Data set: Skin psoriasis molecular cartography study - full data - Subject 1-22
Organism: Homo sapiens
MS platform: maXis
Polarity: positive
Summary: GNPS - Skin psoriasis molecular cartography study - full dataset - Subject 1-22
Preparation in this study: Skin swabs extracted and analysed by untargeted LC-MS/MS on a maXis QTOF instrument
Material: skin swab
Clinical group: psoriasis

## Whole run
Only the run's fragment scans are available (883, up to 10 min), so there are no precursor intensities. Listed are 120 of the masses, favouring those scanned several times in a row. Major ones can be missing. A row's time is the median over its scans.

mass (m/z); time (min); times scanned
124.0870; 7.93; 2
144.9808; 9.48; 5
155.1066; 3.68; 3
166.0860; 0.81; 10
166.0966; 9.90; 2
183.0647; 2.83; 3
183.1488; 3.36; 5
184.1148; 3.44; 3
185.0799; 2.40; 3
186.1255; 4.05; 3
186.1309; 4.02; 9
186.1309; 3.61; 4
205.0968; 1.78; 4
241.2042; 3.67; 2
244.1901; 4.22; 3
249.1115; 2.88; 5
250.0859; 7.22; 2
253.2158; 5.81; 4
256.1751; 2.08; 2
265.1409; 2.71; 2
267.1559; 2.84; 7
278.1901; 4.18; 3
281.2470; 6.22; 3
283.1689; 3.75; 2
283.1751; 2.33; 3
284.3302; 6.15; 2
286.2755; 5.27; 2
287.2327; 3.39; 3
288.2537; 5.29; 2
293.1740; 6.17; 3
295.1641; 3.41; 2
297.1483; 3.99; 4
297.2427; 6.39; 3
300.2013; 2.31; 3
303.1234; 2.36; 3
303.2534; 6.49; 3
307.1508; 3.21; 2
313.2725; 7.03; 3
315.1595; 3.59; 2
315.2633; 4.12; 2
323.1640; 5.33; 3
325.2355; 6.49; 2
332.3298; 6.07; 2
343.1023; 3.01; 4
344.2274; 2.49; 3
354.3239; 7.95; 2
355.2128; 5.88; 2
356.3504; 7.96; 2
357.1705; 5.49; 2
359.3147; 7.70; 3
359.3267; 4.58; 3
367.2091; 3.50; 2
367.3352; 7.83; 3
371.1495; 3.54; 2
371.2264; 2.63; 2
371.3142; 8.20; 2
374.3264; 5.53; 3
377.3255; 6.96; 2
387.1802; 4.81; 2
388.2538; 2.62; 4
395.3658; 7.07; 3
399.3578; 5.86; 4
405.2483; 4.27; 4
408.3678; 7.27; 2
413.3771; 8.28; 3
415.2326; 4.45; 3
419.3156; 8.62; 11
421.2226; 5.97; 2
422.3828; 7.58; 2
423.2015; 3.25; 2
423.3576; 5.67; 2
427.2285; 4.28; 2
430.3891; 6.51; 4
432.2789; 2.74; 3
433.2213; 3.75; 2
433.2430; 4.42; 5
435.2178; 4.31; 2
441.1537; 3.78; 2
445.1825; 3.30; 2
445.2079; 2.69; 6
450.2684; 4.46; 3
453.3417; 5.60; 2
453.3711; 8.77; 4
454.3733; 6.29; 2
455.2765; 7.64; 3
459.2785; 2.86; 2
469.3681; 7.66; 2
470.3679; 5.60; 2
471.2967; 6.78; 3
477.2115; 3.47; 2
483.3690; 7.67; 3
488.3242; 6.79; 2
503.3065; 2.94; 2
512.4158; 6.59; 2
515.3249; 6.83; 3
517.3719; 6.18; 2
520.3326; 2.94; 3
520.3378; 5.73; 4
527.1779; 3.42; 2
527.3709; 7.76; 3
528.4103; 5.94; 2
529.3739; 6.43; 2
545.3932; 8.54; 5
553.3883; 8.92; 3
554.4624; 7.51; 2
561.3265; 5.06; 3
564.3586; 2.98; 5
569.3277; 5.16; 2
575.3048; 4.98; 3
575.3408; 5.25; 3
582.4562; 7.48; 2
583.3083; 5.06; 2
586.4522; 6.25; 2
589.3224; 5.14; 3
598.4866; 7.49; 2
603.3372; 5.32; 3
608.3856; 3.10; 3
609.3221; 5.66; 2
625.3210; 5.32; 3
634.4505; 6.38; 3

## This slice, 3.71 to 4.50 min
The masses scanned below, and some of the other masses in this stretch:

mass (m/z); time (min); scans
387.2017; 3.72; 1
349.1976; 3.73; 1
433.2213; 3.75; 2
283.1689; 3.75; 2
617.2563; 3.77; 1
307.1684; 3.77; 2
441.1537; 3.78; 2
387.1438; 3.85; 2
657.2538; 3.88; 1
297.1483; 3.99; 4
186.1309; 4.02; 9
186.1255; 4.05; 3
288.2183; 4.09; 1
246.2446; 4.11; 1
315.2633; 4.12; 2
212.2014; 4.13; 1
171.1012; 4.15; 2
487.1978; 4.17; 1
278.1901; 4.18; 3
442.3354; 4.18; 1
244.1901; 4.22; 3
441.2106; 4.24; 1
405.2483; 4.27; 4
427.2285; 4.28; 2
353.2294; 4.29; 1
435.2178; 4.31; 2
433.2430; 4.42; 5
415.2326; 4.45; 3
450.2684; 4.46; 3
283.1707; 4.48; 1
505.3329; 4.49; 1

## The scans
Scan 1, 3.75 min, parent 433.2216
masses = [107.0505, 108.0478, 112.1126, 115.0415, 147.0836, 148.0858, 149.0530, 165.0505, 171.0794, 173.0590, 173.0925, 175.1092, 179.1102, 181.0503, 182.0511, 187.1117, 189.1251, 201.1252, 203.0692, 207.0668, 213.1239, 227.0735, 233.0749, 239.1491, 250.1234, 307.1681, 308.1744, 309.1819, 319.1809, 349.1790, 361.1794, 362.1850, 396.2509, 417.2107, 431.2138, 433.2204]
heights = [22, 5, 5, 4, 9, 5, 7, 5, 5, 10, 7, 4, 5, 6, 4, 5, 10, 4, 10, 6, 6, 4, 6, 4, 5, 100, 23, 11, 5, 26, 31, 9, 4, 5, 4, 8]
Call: C24H33O7+; most likely C24H32O7 as [M+H]+. No structure assigned.
Peak assignments: 171.0794: C12H11O+; 173.0590: C11H9O2+; 181.0503: C9H9O4+; 187.1117: C13H15O+; 203.0692: C12H11O3+; 239.1491: C10H23O6+; 307.1681: C21H23O2+; 349.1790: C23H25O3+; 361.1794: C24H25O3+

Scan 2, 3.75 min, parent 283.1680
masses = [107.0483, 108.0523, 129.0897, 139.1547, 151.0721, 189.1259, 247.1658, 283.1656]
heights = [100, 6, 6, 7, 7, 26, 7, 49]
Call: The ion is C19H23O2+.
Structure candidates for C19H24O3 [M+H-H2O]+, most likely first: 10% Centrolobol, Oc1ccc(CCCCC(O)CCc2ccc(O)cc2)cc1; 90% not listed
Peak assignments: 107.0483: C7H7O+; 129.0897: C7H13O2+; 189.1259: C13H17O+ loss of C6H6O; 283.1656: C19H23O2+ precursor

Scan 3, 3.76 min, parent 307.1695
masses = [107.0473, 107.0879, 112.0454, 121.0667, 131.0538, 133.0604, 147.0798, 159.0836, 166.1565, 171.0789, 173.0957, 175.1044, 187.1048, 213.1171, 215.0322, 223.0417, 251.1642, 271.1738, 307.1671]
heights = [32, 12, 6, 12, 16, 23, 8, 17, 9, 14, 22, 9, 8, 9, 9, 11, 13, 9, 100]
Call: Tentative composition C21H23O2+. May be an in-source fragment. Much of the strong signal is not assigned to this ion.

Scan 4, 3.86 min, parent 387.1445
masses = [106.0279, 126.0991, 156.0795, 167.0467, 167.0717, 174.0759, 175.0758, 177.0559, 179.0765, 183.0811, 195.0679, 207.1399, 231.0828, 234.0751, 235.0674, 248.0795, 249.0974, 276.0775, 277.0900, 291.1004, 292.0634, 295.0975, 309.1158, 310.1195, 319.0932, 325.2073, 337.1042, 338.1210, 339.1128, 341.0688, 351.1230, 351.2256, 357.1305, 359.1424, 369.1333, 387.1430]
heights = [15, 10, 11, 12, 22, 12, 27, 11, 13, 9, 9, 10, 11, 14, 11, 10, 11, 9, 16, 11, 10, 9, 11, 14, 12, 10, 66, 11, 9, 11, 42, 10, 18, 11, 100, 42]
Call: C21H23O7+; most likely C21H22O7 as [M+H]+. No structure assigned.
Peak assignments: 175.0758: C11H11O2+; 183.0811: C13H11O+; 249.0974: C10H17O7+; 291.1004: C19H15O3+; 295.0975: C18H15O4+ loss of C3H8O3; 310.1195: C19H18O4+•; 337.1042: C20H17O5+; 351.1230: C21H19O5+ loss of 2 H2O; 357.1305: C20H21O6+ loss of CH2O; 369.1333: C21H21O6+ loss of H2O; 387.1430: C21H23O7+ precursor

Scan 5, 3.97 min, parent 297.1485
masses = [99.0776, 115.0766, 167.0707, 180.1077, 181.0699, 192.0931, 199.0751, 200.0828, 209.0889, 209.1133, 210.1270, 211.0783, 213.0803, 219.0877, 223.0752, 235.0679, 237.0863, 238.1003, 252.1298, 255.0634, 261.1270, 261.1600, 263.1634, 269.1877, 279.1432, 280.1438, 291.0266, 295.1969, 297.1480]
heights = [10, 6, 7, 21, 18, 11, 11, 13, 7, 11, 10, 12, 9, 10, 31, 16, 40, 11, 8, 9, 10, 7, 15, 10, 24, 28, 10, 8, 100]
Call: C19H21O3+; most likely C19H20O3 as [M+H]+. No structure assigned.

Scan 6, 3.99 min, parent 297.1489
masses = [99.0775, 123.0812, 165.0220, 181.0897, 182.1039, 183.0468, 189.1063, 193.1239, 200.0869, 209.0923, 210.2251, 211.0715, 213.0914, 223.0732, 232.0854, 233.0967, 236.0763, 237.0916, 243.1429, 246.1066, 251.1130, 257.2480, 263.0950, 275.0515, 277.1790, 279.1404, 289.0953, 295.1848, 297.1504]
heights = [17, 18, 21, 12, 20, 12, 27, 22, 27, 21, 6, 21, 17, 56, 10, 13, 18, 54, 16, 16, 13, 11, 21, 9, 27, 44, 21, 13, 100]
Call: C19H21O3+; most likely C19H20O3 as [M+H]+. No structure assigned. Much of the strong signal is not assigned to this ion.

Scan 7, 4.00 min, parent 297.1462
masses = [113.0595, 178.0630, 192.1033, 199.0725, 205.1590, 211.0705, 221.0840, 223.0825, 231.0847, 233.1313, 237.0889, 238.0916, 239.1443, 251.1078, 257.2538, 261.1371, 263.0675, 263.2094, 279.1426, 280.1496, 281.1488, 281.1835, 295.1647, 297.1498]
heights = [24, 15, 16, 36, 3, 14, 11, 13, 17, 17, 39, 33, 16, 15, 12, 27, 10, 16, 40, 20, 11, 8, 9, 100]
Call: The ion is C19H21O3+. A better scan would help confirm this. Much of the strong signal is not assigned to this ion.

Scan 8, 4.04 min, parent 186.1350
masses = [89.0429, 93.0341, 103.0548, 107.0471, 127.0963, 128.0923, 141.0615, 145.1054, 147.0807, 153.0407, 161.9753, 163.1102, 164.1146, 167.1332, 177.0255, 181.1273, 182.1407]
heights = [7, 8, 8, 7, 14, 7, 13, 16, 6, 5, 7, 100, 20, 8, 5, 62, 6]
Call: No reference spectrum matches. No confident formula.

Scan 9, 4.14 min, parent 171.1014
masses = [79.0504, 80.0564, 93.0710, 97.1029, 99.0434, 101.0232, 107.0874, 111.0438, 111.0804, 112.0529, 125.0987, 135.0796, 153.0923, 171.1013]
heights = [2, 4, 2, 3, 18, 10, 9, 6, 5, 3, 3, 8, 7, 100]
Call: C9H15O3+; most likely C9H14O3 as [M+H]+. No structure assigned.
Peak assignments: 93.0710: C7H9+ loss of C2H6O3; 99.0434: C5H7O2+ loss of C4H8O; 101.0232: C4H5O3+ loss of C5H10; 111.0438: C6H7O2+ loss of C3H8O; 111.0804: C7H11O+ loss of C2H4O2; 135.0796: C9H11O+ loss of 2 H2O; 171.1013: C9H15O3+ precursor

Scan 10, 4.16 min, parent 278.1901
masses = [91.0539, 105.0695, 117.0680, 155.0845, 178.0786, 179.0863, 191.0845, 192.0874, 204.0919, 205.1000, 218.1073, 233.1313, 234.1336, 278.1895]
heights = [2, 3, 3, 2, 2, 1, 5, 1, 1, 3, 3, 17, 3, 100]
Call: The ion is C20H24N+. Class: Dibenzocycloheptenes.
Peak assignments: 91.0539: C7H7+; 105.0695: C8H9+; 155.0845: C12H11+; 179.0863: C14H11+ loss of C6H13N; 191.0845: C15H11+ loss of C5H13N; 205.1000: C16H13+ loss of C4H11N; 218.1073: C17H14+•; 233.1313: C18H17+ loss of C2H7N; 278.1895: C20H24N+ precursor

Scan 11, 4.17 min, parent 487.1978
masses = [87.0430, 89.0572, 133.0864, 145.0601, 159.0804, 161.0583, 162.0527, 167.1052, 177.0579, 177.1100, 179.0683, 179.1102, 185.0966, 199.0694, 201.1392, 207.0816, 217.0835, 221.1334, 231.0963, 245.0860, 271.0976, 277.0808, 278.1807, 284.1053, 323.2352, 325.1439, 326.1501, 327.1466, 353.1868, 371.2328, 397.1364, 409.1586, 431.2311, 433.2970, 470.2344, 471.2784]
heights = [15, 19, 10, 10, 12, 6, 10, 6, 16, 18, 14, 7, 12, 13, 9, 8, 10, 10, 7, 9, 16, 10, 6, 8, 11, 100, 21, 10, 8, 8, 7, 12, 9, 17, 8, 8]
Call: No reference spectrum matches. No confident formula. Precursor loses C6H10O5 to 325.1439. Fragments with one fitting formula: 145.0601 C5H9N2O3+, 133.0864 C6H13O3+, 87.0430 C4H7O2+.

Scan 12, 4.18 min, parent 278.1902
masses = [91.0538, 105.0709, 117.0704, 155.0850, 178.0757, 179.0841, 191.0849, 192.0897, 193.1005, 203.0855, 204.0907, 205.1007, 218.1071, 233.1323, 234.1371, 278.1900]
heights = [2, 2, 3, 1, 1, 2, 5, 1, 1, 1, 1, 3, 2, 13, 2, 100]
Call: The ion is C20H24N+. Class: Dibenzocycloheptenes.
Peak assignments: 91.0538: C7H7+; 105.0709: C8H9+; 117.0704: C9H9+; 155.0850: C12H11+; 179.0841: C14H11+ loss of C6H13N; 191.0849: C15H11+ loss of C5H13N; 193.1005: C15H13+ loss of C5H11N; 205.1007: C16H13+ loss of C4H11N; 218.1071: C17H14+•; 233.1323: C18H17+ loss of C2H7N; 278.1900: C20H24N+ precursor

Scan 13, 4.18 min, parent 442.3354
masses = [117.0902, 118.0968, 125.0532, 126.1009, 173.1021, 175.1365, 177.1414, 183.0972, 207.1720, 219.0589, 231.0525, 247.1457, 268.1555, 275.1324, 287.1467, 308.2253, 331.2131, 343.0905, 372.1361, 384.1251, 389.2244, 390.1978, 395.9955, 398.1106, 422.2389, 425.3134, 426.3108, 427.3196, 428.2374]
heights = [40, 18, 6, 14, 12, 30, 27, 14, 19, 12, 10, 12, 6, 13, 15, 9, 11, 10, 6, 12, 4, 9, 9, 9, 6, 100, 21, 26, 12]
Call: The ion is C21H48NO8+. A better scan would help confirm this.

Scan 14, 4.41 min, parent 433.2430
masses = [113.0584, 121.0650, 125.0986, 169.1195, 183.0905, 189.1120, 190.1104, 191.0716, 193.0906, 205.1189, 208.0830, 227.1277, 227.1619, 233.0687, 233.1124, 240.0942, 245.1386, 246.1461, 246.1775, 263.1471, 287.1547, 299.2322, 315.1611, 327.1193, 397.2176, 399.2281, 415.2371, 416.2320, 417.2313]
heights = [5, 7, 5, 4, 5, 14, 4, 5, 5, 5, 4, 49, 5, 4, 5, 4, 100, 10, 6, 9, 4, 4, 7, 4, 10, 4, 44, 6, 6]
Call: Tentative composition C21H37O9+.
Peak assignments: 113.0584: C6H9O2+; 121.0650: C8H9O+; 189.1120: C9H17O4+; 191.0716: C11H11O3+; 227.1277: C12H19O4+; 245.1386: C12H21O5+; 263.1471: C12H23O6+; 315.1611: C19H23O4+

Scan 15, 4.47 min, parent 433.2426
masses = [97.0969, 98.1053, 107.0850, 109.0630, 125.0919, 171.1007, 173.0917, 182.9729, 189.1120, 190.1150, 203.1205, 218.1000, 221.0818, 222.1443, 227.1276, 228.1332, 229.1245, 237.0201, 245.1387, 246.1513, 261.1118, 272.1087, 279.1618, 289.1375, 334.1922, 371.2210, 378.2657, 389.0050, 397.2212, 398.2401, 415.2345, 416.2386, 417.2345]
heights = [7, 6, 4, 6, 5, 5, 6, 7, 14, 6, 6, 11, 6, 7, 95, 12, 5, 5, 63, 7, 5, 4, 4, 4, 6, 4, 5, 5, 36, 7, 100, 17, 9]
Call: Tentative composition C21H37O9+.
Peak assignments: 107.0850: C8H11+; 171.1007: C9H15O3+; 189.1120: C9H17O4+; 221.0818: C12H13O4+; 227.1276: C12H19O4+; 245.1387: C12H21O5+; 397.2212: C21H33O7+ loss of 2 H2O; 415.2345: C21H35O8+ loss of H2O

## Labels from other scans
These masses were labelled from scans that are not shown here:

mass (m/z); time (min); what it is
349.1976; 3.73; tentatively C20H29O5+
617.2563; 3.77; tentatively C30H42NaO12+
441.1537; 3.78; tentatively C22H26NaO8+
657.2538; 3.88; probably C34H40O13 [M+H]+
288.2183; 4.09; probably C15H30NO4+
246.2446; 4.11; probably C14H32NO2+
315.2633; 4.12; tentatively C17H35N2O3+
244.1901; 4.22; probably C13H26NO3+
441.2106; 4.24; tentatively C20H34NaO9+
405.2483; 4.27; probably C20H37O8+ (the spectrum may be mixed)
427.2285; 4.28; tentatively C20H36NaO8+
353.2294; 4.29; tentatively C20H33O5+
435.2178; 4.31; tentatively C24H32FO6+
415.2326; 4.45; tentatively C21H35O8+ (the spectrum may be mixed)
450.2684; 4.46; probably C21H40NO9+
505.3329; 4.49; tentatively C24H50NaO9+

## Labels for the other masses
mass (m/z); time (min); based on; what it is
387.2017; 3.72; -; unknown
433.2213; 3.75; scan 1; probably C24H32O7 [M+H]+
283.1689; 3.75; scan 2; C19H23O2+
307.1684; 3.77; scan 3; tentatively C21H23O2+ (the spectrum may be mixed)
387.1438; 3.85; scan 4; probably C21H22O7 [M+H]+
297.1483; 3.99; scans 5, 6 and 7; probably C19H20O3 [M+H]+
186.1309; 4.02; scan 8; unknown
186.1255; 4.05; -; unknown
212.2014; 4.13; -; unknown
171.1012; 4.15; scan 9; probably C9H14O3 [M+H]+
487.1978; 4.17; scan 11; unknown
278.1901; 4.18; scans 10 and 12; C20H24N+
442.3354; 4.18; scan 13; probably C21H48NO8+
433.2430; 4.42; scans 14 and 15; tentatively C21H37O9+
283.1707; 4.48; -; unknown